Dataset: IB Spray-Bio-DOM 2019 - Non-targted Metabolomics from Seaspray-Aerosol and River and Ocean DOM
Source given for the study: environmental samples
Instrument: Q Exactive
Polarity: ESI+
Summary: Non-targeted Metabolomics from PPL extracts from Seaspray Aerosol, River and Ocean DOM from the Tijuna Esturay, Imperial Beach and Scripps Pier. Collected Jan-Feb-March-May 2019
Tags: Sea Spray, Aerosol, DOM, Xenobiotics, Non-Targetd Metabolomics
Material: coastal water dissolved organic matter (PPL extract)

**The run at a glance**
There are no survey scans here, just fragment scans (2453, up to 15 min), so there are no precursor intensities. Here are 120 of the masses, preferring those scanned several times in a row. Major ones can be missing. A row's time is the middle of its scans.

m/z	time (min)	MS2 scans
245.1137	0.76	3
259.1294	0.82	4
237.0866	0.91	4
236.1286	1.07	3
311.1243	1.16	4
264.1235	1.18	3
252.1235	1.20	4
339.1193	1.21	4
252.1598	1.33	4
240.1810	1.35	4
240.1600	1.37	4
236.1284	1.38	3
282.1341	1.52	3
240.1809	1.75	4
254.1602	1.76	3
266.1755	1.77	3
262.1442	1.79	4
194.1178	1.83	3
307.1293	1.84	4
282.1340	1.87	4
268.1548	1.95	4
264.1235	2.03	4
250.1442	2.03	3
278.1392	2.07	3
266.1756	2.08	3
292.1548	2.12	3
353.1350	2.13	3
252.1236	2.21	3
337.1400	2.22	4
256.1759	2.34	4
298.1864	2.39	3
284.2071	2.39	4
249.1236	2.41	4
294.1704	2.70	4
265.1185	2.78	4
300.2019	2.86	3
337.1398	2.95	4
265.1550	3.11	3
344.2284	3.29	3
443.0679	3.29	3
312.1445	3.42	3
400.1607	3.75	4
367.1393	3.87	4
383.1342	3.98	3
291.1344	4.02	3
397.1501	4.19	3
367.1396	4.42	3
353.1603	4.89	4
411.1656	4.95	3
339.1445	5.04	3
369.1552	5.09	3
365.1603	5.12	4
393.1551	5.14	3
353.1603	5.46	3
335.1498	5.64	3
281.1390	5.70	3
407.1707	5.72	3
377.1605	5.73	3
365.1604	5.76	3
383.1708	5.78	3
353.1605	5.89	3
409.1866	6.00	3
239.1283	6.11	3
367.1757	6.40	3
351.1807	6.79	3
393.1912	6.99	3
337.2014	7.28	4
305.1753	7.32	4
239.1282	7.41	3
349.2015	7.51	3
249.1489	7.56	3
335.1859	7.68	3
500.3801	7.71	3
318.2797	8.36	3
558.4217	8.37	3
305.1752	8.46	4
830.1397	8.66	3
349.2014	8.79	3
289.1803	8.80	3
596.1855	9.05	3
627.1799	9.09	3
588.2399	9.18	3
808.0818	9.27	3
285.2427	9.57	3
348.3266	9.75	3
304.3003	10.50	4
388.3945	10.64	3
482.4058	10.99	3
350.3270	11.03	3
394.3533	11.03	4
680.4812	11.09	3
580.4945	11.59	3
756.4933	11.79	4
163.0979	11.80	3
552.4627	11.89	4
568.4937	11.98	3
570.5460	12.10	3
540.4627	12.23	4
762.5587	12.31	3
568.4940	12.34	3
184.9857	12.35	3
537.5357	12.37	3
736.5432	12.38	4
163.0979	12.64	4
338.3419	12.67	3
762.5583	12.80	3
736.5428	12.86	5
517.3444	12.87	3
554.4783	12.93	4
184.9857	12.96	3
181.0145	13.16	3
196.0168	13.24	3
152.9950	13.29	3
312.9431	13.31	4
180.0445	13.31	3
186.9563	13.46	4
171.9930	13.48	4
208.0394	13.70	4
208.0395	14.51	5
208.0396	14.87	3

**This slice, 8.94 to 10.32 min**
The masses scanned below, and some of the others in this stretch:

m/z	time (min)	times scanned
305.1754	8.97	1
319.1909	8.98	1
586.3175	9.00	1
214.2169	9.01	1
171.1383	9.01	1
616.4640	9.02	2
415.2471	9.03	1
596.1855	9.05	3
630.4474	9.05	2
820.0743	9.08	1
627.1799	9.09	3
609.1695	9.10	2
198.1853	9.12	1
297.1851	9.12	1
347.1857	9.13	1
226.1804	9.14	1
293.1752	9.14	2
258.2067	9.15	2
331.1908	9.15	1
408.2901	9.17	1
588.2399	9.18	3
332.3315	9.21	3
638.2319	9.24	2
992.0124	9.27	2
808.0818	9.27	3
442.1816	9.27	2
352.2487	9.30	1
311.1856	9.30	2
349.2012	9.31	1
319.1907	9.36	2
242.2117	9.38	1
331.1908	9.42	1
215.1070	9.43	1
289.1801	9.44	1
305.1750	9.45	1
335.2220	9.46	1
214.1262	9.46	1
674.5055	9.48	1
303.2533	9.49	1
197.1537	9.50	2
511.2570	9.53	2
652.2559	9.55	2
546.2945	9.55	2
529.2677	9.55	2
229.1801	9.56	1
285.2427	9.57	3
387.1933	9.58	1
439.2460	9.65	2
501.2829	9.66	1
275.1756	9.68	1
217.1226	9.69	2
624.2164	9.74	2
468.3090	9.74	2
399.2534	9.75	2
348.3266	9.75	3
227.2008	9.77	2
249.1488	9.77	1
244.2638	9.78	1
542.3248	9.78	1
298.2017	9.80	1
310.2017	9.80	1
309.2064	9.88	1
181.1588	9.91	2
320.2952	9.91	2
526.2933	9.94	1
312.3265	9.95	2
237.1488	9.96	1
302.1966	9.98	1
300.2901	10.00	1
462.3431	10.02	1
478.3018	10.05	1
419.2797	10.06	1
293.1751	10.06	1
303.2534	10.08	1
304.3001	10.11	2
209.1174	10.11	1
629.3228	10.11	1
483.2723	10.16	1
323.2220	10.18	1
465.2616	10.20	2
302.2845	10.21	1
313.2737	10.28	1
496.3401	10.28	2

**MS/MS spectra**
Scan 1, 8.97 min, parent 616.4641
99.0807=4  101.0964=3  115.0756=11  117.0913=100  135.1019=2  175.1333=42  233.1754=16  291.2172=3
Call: PPG (10), CC(O)COC(C)COC(C)COC(C)COC(C)COC(C)COC(C)COC(C)COC(C)COC(C)CO or a close isomer (C30H62O11, [M+NH4]+). (p = 0.95). Class: Organooxygen compounds.
Peaks:
- 115.0756 C6H11O2+
- 117.0913 C6H13O2+
- 175.1333 C9H19O3+
- 233.1754 C12H25O4+
Possible structures for C30H62O11 [M+NH4]+ (probability):
- 0.48 PPG (10), CC(O)COC(C)COC(C)COC(C)COC(C)COC(C)COC(C)COC(C)COC(C)COC(C)CO
- 0.10 CC(O)COC(C)COC(C)COC(C)COC(C)COCC(C)OCC(C)OCC(C)OCC(C)OCC(C)O
- 0.42 none of these

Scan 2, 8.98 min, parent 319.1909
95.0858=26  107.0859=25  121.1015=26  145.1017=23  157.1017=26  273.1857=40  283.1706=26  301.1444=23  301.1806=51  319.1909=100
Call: Composition C19H27O4+; not identified further. (p = 1.00).
Peaks:
- 95.0858 C7H11+
- 107.0859 C8H11+
- 121.1015 C9H13+ loss of C10H14O4
- 145.1017 C11H13+ loss of C8H14O4
- 157.1017 C12H13+ loss of C7H14O4
- 273.1857 C18H25O2+ loss of CH2O2
- 283.1706 C19H23O2+ loss of 2 H2O
- 301.1806 C19H25O3+ loss of H2O
- 319.1909 precursor

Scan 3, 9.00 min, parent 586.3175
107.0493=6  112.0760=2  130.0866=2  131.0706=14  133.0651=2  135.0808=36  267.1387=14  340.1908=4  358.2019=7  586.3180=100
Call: C36H44NO6+; most likely C36H43NO6 as [M+H]+. No structure assigned. (p = 0.93). Class: Benzene and substituted derivatives.
Peaks:
- 107.0493 C7H7O+
- 112.0760 C6H10NO+
- 130.0866 C6H12NO2+
- 131.0706 C6H11O3+
- 133.0651 C9H9O+
- 135.0808 C9H11O+
- 267.1387 C18H19O2+
- 340.1908 C21H26NO3+
- 358.2019 C21H28NO4+
- 586.3180 precursor
Possible structures for C36H43NO6 [M+H]+ (probability):
- 0.18 CC(C)(c1ccc(O)cc1)c1ccc(OCC(O)CNCC(O)COc2ccc(C(C)(C)c3ccc(O)cc3)cc2)cc1 (in silico)
- 0.82 none of these

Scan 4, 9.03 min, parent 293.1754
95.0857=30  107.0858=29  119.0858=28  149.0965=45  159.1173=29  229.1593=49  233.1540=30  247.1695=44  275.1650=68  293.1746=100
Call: Composition C17H25O4+; not identified further. (p = 1.00).
Peaks:
- 95.0857 C7H11+ loss of C10H14O4
- 107.0858 C8H11+ loss of C9H14O4
- 119.0858 C9H11+ loss of C8H14O4
- 149.0965 C10H13O+ loss of C7H12O3
- 159.1173 C12H15+ loss of C5H10O4
- 229.1593 C16H21O+ loss of CH2O2 + H2O
- 233.1540 C15H21O2+ loss of C2H4O2
- 247.1695 C16H23O2+ loss of CH2O2
- 275.1650 C17H23O3+ loss of H2O
- 293.1746 precursor

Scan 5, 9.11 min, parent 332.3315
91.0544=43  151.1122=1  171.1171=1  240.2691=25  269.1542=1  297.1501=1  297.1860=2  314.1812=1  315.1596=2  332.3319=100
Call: Benzyl-dimethyl-tetradecylammonium, CCCCCCCCCCCCCC[N+](C)(C)Cc1ccccc1 or a close isomer (C23H42N, [M]+). (p = 0.92). Class: Benzene and substituted derivatives.
Peaks:
- 91.0544 C7H7+
- 240.2691 C16H34N+ loss of C7H8
- 332.3319 precursor

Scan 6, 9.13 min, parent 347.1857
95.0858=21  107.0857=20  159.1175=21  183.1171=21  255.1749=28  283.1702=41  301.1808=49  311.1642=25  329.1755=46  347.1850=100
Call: Composition C20H27O5+; not identified further. (p = 1.00).
Peaks:
- 95.0858 C7H11+
- 107.0857 C8H11+
- 159.1175 C12H15+ loss of C8H12O5
- 183.1171 C14H15+ loss of C6H12O5
- 255.1749 C18H23O+ loss of C2H4O4
- 283.1702 C19H23O2+ loss of CH2O2 + H2O
- 301.1808 C19H25O3+ loss of CH2O2
- 311.1642 C20H23O3+ loss of 2 H2O
- 329.1755 C20H25O4+ loss of H2O
- 347.1850 precursor

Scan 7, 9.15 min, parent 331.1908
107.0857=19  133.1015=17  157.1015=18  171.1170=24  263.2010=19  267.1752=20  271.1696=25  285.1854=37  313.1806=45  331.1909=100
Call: Composition C20H27O4+; not identified further. (p = 1.00).
Peaks:
- 107.0857 C8H11+
- 133.1015 C10H13+ loss of C10H14O4
- 157.1015 C12H13+ loss of C8H14O4
- 171.1170 C13H15+ loss of C7H12O4
- 267.1752 C19H23O+ loss of CH2O2 + H2O
- 271.1696 C18H23O2+ loss of C2H4O2
- 285.1854 C19H25O2+ loss of CH2O2
- 313.1806 C20H25O3+ loss of H2O
- 331.1909 precursor

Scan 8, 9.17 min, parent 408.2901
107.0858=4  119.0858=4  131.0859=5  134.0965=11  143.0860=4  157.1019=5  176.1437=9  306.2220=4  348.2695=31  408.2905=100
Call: C27H38NO2+; most likely C27H37NO2 as [M+H]+. No structure assigned. (p = 0.76).
Peaks:
- 107.0858 C8H11+
- 119.0858 C9H11+
- 131.0859 C10H11+
- 134.0965 C9H12N+
- 143.0860 C11H11+
- 157.1019 C12H13+
- 176.1437 C12H18N+
- 306.2220 C22H28N+ loss of C5H10O2
- 348.2695 C25H34N+ loss of C2H4O2
- 408.2905 precursor

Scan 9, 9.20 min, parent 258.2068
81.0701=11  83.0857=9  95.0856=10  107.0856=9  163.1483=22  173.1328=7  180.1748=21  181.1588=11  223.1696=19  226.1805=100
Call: Composition C14H28NO3+; not identified further. (p = 1.00). Class: Fatty Acyls.
Peaks:
- 81.0701 C6H9+ loss of C8H19NO3
- 83.0857 C6H11+ loss of C8H17NO3
- 95.0856 C7H11+ loss of C7H17NO3
- 107.0856 C8H11+
- 163.1483 C12H19+
- 173.1328 C13H17+
- 180.1748 C12H22N+ loss of C2H6O3
- 181.1588 C12H21O+ loss of C2H7NO2
- 223.1696 C14H23O2+ loss of H2O + NH3
- 226.1805 C13H24NO2+ loss of CH4O

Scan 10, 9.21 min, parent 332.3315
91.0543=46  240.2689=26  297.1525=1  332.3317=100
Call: Benzyl-dimethyl-tetradecylammonium, CCCCCCCCCCCCCC[N+](C)(C)Cc1ccccc1 or a close isomer (C23H42N, [M]+). (p = 0.98). Class: Benzene and substituted derivatives.
Peaks:
- 91.0543 C7H7+
- 240.2689 C16H34N+ loss of C7H8
- 332.3317 precursor

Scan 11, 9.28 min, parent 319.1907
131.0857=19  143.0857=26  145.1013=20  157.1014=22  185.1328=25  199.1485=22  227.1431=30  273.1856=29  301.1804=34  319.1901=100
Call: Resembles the [M+H-H2O]+ spectrum of 12,15-dihydroxy-7-methyl-8-oxabicyclo[11.3.0]hexadeca-2,10-dien-9-one (CC1CCCC=CC2CC(O)CC2C(O)C=CC(=O)O1, m/z 263.1642); the precursor differs by +C3H4O. Ion formula C19H27O4+. The formula is firmer than the structure.
Peaks:
- 131.0857 C10H11+ loss of C9H16O4
- 143.0857 C11H11+ loss of C8H16O4
- 145.1013 C11H13+ loss of C8H14O4
- 157.1014 C12H13+ loss of C7H14O4
- 185.1328 C14H17+ loss of C5H10O4
- 199.1485 C15H19+ loss of C4H8O4
- 227.1431 C16H19O+ loss of C3H8O3
- 273.1856 C18H25O2+ loss of CH2O2
- 301.1804 C19H25O3+ loss of H2O
- 319.1901 precursor

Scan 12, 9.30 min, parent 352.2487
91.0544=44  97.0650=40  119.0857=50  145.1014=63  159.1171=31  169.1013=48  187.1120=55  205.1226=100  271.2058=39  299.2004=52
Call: C20H34NO4+; most likely C20H30O4 as [M+NH4]+. No structure assigned. (p = 0.96).
Peaks:
- 91.0544 C7H7+
- 97.0650 C6H9O+
- 119.0857 C9H11+
- 145.1014 C11H13+
- 159.1171 C12H15+ loss of C8H19NO4
- 169.1013 C13H13+
- 187.1120 C13H15O+
- 205.1226 C13H17O2+ loss of C7H17NO2
- 271.2058 C19H27O+
- 299.2004 C20H27O2+ loss of 2 H2O + NH3

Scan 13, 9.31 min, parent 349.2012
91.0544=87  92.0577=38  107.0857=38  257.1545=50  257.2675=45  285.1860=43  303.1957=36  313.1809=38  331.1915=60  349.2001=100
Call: Composition C20H29O5+; not identified further. (p = 0.99).
Peaks:
- 91.0544 C7H7+
- 107.0857 C8H11+
- 257.1545 C17H21O2+ loss of C3H8O3
- 285.1860 C19H25O2+ loss of CH2O2 + H2O
- 303.1957 C19H27O3+ loss of CH2O2
- 313.1809 C20H25O3+ loss of 2 H2O
- 331.1915 C20H27O4+ loss of H2O
- 349.2001 precursor

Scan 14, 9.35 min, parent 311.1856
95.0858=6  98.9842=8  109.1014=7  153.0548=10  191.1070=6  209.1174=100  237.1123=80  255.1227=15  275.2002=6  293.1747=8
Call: Tentative composition C17H27O5+. (p = 0.89).
Peaks:
- 95.0858 C7H11+
- 109.1014 C8H13+
- 153.0548 C8H9O3+ loss of C9H18O2
- 191.1070 C12H15O2+ loss of C5H12O3
- 209.1174 C12H17O3+ loss of C5H10O2
- 237.1123 C13H17O4+ loss of C4H10O
- 255.1227 C13H19O5+ loss of C4H8
- 293.1747 C17H25O4+ loss of H2O

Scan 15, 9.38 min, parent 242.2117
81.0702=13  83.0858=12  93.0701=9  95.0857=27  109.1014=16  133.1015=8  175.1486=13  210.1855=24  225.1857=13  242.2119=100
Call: Composition C14H28NO2+; not identified further. (p = 1.00).
Peaks:
- 81.0702 C6H9+ loss of C8H19NO2
- 83.0858 C6H11+ loss of C8H17NO2
- 93.0701 C7H9+
- 95.0857 C7H11+ loss of C7H17NO2
- 109.1014 C8H13+ loss of C6H15NO2
- 133.1015 C10H13+
- 175.1486 C13H19+
- 210.1855 C13H24NO+ loss of CH4O
- 225.1857 C14H25O2+ loss of NH3
- 242.2119 precursor

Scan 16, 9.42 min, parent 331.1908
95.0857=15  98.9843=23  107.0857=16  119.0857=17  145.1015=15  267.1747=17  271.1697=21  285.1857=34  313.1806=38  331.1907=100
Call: Composition C20H27O4+; not identified further. (p = 1.00).
Peaks:
- 95.0857 C7H11+
- 107.0857 C8H11+
- 119.0857 C9H11+
- 145.1015 C11H13+ loss of C9H14O4
- 267.1747 C19H23O+ loss of CH2O2 + H2O
- 271.1697 C18H23O2+ loss of C2H4O2
- 285.1857 C19H25O2+ loss of CH2O2
- 313.1806 C20H25O3+ loss of H2O
- 331.1907 precursor

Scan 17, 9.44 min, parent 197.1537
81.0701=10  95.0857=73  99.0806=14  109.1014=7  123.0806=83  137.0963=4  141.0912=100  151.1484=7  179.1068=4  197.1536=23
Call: Composition C12H21O2+; not identified further. (p = 1.00).
Peaks:
- 81.0701 C6H9+ loss of C6H12O2
- 95.0857 C7H11+ loss of C5H10O2
- 99.0806 C6H11O+ loss of C6H10O
- 109.1014 C8H13+ loss of C4H8O2
- 123.0806 C8H11O+ loss of C4H10O
- 137.0963 C9H13O+ loss of C3H8O
- 141.0912 C8H13O2+ loss of C4H8
- 151.1484 C11H19+ loss of CH2O2
- 197.1536 precursor

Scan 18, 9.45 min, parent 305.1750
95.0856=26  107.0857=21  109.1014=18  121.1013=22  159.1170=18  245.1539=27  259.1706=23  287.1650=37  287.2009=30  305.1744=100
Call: Composition C18H25O4+; not identified further. (p = 1.00).
Peaks:
- 95.0856 C7H11+
- 107.0857 C8H11+ loss of C10H14O4
- 109.1014 C8H13+ loss of C10H12O4
- 121.1013 C9H13+ loss of C9H12O4
- 159.1170 C12H15+ loss of C6H10O4
- 245.1539 C16H21O2+ loss of C2H4O2
- 259.1706 C17H23O2+ loss of CH2O2
- 287.1650 C18H23O3+ loss of H2O
- 305.1744 precursor

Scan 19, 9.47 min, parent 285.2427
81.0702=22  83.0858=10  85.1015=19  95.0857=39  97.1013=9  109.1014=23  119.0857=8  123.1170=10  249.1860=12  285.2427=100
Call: Composition C17H33O3+; not identified further. (p = 1.00).
Peaks:
- 81.0702 C6H9+
- 83.0858 C6H11+
- 85.1015 C6H13+
- 95.0857 C7H11+ loss of C10H22O3
- 97.1013 C7H13+ loss of C10H20O3
- 109.1014 C8H13+ loss of C9H20O3
- 119.0857 C9H11+
- 123.1170 C9H15+ loss of C8H18O3
- 285.2427 precursor

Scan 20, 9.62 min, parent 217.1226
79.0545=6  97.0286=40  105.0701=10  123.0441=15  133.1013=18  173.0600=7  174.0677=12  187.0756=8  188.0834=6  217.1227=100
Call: Composition C14H17O2+; not identified further. (p = 1.00).
Peaks:
- 79.0545 C6H7+ loss of C8H10O2
- 97.0286 C5H5O2+ loss of C9H12
- 105.0701 C8H9+ loss of C6H8O2
- 123.0441 C7H7O2+ loss of C7H10
- 133.1013 C10H13+ loss of C4H4O2
- 173.0600 C11H9O2+ loss of C3H8
- 174.0677 C11H10O2+•
- 187.0756 C12H11O2+ loss of C2H6
- 188.0834 C12H12O2+•
- 217.1227 precursor

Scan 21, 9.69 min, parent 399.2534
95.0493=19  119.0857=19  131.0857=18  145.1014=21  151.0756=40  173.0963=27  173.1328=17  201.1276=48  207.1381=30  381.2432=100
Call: C25H35O4+; most likely C25H34O4 as [M+H]+. No structure assigned. (p = 0.77).
Peaks:
- 95.0493 C6H7O+
- 119.0857 C9H11+
- 131.0857 C10H11+
- 145.1014 C11H13+
- 151.0756 C9H11O2+
- 173.0963 C12H13O+
- 173.1328 C13H17+
- 201.1276 C14H17O+ loss of C11H18O3
- 207.1381 C13H19O2+ loss of C12H16O2
- 381.2432 C25H33O3+ loss of H2O

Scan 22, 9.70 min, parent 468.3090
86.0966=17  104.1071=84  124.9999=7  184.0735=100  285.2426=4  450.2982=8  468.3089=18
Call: Lipid: LPC 14:0 (C22H46NO7P, [M+H]+).
Peaks:
- 86.0966 C5H12N+
- 104.1071 C5H14NO+
- 124.9999 C2H6O4P+
- 184.0735 C5H15NO4P+
- 450.2982 C22H45NO6P+ loss of H2O
- 468.3089 precursor

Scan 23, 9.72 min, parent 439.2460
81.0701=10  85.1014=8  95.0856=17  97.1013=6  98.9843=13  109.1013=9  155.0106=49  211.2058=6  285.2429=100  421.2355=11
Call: Composition C20H40O8P+; not identified further. (p = 0.97). Class: Glycerophospholipids.
Peaks:
- 81.0701 C6H9+
- 85.1014 C6H13+
- 95.0856 C7H11+
- 97.1013 C7H13+
- 98.9843 H4O4P+
- 109.1013 C8H13+
- 155.0106 C3H8O5P+
- 211.2058 C14H27O+
- 285.2429 C17H33O3+ loss of C3H7O5P
- 421.2355 C20H38O7P+ loss of H2O

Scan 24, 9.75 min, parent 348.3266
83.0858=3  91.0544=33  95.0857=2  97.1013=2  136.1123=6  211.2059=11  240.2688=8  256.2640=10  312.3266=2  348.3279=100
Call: Composition C23H42NO+; not identified further. (p = 1.00). Class: Benzene and substituted derivatives.
Peaks:
- 83.0858 C6H11+
- 91.0544 C7H7+
- 95.0857 C7H11+
- 97.1013 C7H13+
- 136.1123 C9H14N+
- 211.2059 C14H27O+ loss of C9H15N
- 240.2688 C16H34N+ loss of C7H8O
- 256.2640 C16H34NO+ loss of C7H8
- 348.3279 precursor
Possible structures for C23H42NO [M]+ (probability):
- 0.05 CCCCCCCCCCCCCC(O)[N+](C)(C)Cc1ccccc1 (in silico)
- 0.03 benzyl-(1-hydroxytetradecan-2-yl)-dimethylazanium, CCCCCCCCCCCCC(CO)[N+](C)(C)Cc1ccccc1
- 0.03 CCCCCCCCCCC(O)CCC[N+](C)(C)Cc1ccccc1 (in silico)
- 0.03 CCCCCCCCCCCCC(O)C[N+](C)(C)Cc1ccccc1 (in silico)
- 0.86 none of these

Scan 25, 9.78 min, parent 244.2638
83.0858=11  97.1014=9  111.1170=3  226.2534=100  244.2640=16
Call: Composition C15H34NO+; not identified further. (p = 1.00).
Peaks:
- 83.0858 C6H11+
- 97.1014 C7H13+
- 226.2534 C15H32N+ loss of H2O
- 244.2640 precursor

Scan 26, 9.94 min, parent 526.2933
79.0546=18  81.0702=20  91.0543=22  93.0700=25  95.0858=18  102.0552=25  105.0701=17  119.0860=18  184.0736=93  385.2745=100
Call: Composition C27H45NO7P+; not identified further. (p = 0.99). Class: Glycerophospholipids.
Peaks:
- 79.0546 C6H7+
- 81.0702 C6H9+
- 91.0543 C7H7+
- 93.0700 C7H9+
- 95.0858 C7H11+
- 102.0552 C4H8NO2+
- 105.0701 C8H9+
- 119.0860 C9H11+
- 184.0736 C5H15NO4P+
- 385.2745 C25H37O3+ loss of C2H8NO4P

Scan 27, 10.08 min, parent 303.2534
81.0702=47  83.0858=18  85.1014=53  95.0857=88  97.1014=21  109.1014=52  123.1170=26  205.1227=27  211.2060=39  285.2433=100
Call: Tentatively the lipid MG 14:0 (C17H34O4, [M+H]+). (p = 0.63).
Peaks:
- 81.0702 C6H9+
- 83.0858 C6H11+
- 85.1014 C6H13+
- 95.0857 C7H11+
- 97.1014 C7H13+
- 109.1014 C8H13+
- 123.1170 C9H15+
- 211.2060 C14H27O+ loss of C3H8O3
- 285.2433 C17H33O3+ loss of H2O

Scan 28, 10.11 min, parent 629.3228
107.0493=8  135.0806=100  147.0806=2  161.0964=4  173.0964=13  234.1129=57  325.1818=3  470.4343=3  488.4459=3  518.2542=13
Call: C37H45N2O7+; most likely C37H41NO7 as [M+NH4]+. No structure assigned. (p = 0.86).
Peaks:
- 107.0493 C7H7O+
- 135.0806 C9H11O+
- 173.0964 C12H13O+
- 234.1129 C13H16NO3+
- 518.2542 C31H36NO6+ loss of C6H9NO
Possible structures for C37H41NO7 [M+NH4]+ (probability):
- 0.19 CC(C)(c1ccc(O)cc1)c1ccc(OCC(O)COc2ccc(C(C)(C)c3ccc(OCC4CNC(=O)O4)cc3)cc2)cc1 (in silico)
- 0.81 none of these

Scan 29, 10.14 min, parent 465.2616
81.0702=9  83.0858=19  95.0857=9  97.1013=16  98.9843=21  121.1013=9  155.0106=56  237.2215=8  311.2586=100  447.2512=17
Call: Tentative composition C22H42O8P+. (p = 0.81).
Peaks:
- 81.0702 C6H9+
- 83.0858 C6H11+
- 95.0857 C7H11+
- 97.1013 C7H13+
- 98.9843 H4O4P+
- 121.1013 C9H13+
- 155.0106 C3H8O5P+
- 237.2215 C16H29O+
- 311.2586 C19H35O3+ loss of C3H7O5P
- 447.2512 C22H40O7P+ loss of H2O

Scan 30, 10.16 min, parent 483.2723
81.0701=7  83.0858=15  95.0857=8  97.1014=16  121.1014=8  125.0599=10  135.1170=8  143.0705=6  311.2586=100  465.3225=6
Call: C22H44O9P+; most likely C22H43O9P as [M+H]+. No structure assigned. (p = 0.90). Class: Glycerophospholipids.
Peaks:
- 81.0701 C6H9+
- 83.0858 C6H11+
- 95.0857 C7H11+
- 97.1014 C7H13+
- 121.1014 C9H13+
- 125.0599 C7H9O2+
- 135.1170 C10H15+
- 143.0705 C7H11O3+
- 311.2586 C19H35O3+ loss of C3H9O6P

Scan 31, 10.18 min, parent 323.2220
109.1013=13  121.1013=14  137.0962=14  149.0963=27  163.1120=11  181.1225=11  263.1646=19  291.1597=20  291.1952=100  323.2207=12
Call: Tentatively the lipid FA 18:4;O2 methyl ester (C19H30O4, [M+H]+). (p = 0.55).
Peaks:
- 109.1013 C8H13+
- 121.1013 C9H13+
- 137.0962 C9H13O+ loss of C10H18O3
- 149.0963 C10H13O+ loss of C9H18O3
- 163.1120 C11H15O+ loss of C8H16O3
- 181.1225 C11H17O2+ loss of C8H14O2
- 263.1646 C16H23O3+ loss of C3H8O
- 291.1952 C18H27O3+ loss of CH4O
- 323.2207 precursor

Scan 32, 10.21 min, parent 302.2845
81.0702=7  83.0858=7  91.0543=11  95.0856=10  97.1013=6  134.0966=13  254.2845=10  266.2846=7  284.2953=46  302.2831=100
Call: C21H36N+; most likely C21H36N as [M]+. No structure assigned.

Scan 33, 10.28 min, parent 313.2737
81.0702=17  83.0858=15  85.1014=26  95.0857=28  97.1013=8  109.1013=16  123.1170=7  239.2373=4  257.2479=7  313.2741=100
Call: Composition C19H37O3+; not identified further. (p = 1.00). Class: Glycerolipids.
Peaks:
- 81.0702 C6H9+
- 83.0858 C6H11+
- 85.1014 C6H13+
- 95.0857 C7H11+
- 97.1013 C7H13+
- 109.1013 C8H13+
- 123.1170 C9H15+ loss of C10H22O3
- 239.2373 C16H31O+ loss of C3H6O2
- 257.2479 C16H33O2+ loss of C3H4O
- 313.2741 precursor

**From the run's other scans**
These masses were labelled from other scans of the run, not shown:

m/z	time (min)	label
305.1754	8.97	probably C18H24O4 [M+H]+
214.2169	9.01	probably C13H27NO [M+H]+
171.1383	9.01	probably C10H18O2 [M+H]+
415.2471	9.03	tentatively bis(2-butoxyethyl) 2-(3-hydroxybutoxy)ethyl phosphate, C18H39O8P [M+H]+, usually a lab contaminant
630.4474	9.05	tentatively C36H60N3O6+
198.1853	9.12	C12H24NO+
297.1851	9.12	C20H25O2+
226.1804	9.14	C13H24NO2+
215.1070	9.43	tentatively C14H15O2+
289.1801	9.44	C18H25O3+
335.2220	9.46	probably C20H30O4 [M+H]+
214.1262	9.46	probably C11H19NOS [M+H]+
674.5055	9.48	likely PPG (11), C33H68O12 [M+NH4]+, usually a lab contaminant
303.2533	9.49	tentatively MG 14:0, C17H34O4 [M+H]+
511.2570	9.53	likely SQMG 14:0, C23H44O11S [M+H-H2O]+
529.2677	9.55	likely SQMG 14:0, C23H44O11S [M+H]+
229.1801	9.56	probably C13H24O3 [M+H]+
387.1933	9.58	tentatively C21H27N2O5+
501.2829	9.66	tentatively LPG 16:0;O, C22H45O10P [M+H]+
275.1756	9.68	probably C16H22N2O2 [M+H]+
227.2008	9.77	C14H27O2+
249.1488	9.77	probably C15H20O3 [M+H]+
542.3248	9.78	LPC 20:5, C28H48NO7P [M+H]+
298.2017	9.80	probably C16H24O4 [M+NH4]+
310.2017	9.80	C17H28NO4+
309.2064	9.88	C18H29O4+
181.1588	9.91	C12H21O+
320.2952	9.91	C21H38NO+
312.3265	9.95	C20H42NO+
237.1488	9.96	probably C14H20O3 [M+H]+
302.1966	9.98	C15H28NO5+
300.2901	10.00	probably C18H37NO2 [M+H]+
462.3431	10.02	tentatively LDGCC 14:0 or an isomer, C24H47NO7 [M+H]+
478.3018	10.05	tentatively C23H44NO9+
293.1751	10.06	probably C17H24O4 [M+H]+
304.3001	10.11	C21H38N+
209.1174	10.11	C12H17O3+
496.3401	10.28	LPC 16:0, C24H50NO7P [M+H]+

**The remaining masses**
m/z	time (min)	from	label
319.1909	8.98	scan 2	C19H27O4+
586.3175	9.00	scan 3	probably C36H43NO6 [M+H]+
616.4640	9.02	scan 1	PPG (10) or an isomer, C30H62O11 [M+NH4]+, usually a lab contaminant
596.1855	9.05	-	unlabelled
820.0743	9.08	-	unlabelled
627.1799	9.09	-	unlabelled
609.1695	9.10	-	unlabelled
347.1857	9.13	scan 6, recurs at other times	C20H27O5+ (perhaps background, or a peak's tail)
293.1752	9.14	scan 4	C17H25O4+
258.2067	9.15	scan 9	C14H28NO3+
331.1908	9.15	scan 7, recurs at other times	C20H27O4+ (perhaps background, or a peak's tail)
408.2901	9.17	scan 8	probably C27H37NO2 [M+H]+
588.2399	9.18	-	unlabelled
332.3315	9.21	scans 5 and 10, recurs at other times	Benzyl-dimethyl-tetradecylammonium or an isomer, C23H42N [M]+, usually a lab contaminant (perhaps background, or a peak's tail)
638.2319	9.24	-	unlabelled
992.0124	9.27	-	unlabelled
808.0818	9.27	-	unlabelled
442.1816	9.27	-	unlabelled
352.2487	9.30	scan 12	probably C20H30O4 [M+NH4]+
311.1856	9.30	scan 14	tentatively C17H27O5+
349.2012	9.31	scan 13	C20H29O5+
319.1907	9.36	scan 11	C19H27O4+
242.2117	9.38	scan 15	C14H28NO2+
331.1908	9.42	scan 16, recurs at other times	C20H27O4+ (perhaps background, or a peak's tail)
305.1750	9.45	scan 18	C18H25O4+
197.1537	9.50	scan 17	C12H21O2+
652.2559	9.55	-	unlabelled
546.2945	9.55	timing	probably [M+NH4]+ of the molecule that gives 529.2677 (likely SQMG 14:0)
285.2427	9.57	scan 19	C17H33O3+
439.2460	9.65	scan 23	C20H40O8P+
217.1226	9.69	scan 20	C14H17O2+
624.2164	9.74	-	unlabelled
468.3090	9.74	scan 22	LPC 14:0, C22H46NO7P [M+H]+
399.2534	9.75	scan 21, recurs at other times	probably C25H34O4 [M+H]+ (perhaps background, or a peak's tail)
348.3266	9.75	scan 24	C23H42NO+
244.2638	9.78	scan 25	C15H34NO+
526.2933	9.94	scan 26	C27H45NO7P+
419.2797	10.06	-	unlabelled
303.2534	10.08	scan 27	tentatively MG 14:0, C17H34O4 [M+H]+
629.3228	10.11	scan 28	probably C37H41NO7 [M+NH4]+
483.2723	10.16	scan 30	probably C22H43O9P [M+H]+
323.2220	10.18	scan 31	tentatively FA 18:4;O2 methyl ester, C19H30O4 [M+H]+
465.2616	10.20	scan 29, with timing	probably [M+H-H2O]+ of the molecule that gives 483.2723 (C22H43O9P)
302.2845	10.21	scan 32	probably C21H36N [M]+
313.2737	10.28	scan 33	C19H37O3+

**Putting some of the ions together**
- At 9.55 min, 2 masses probably come from one molecule, likely SQMG 14:0 (C23H44O11S): 529.2677 [M+H]+ and 546.2945 [M+NH4]+.
- At 10.16 min, 2 masses probably come from one molecule, C22H43O9P: 483.2723 [M+H]+ and 465.2616 [M+H-H2O]+.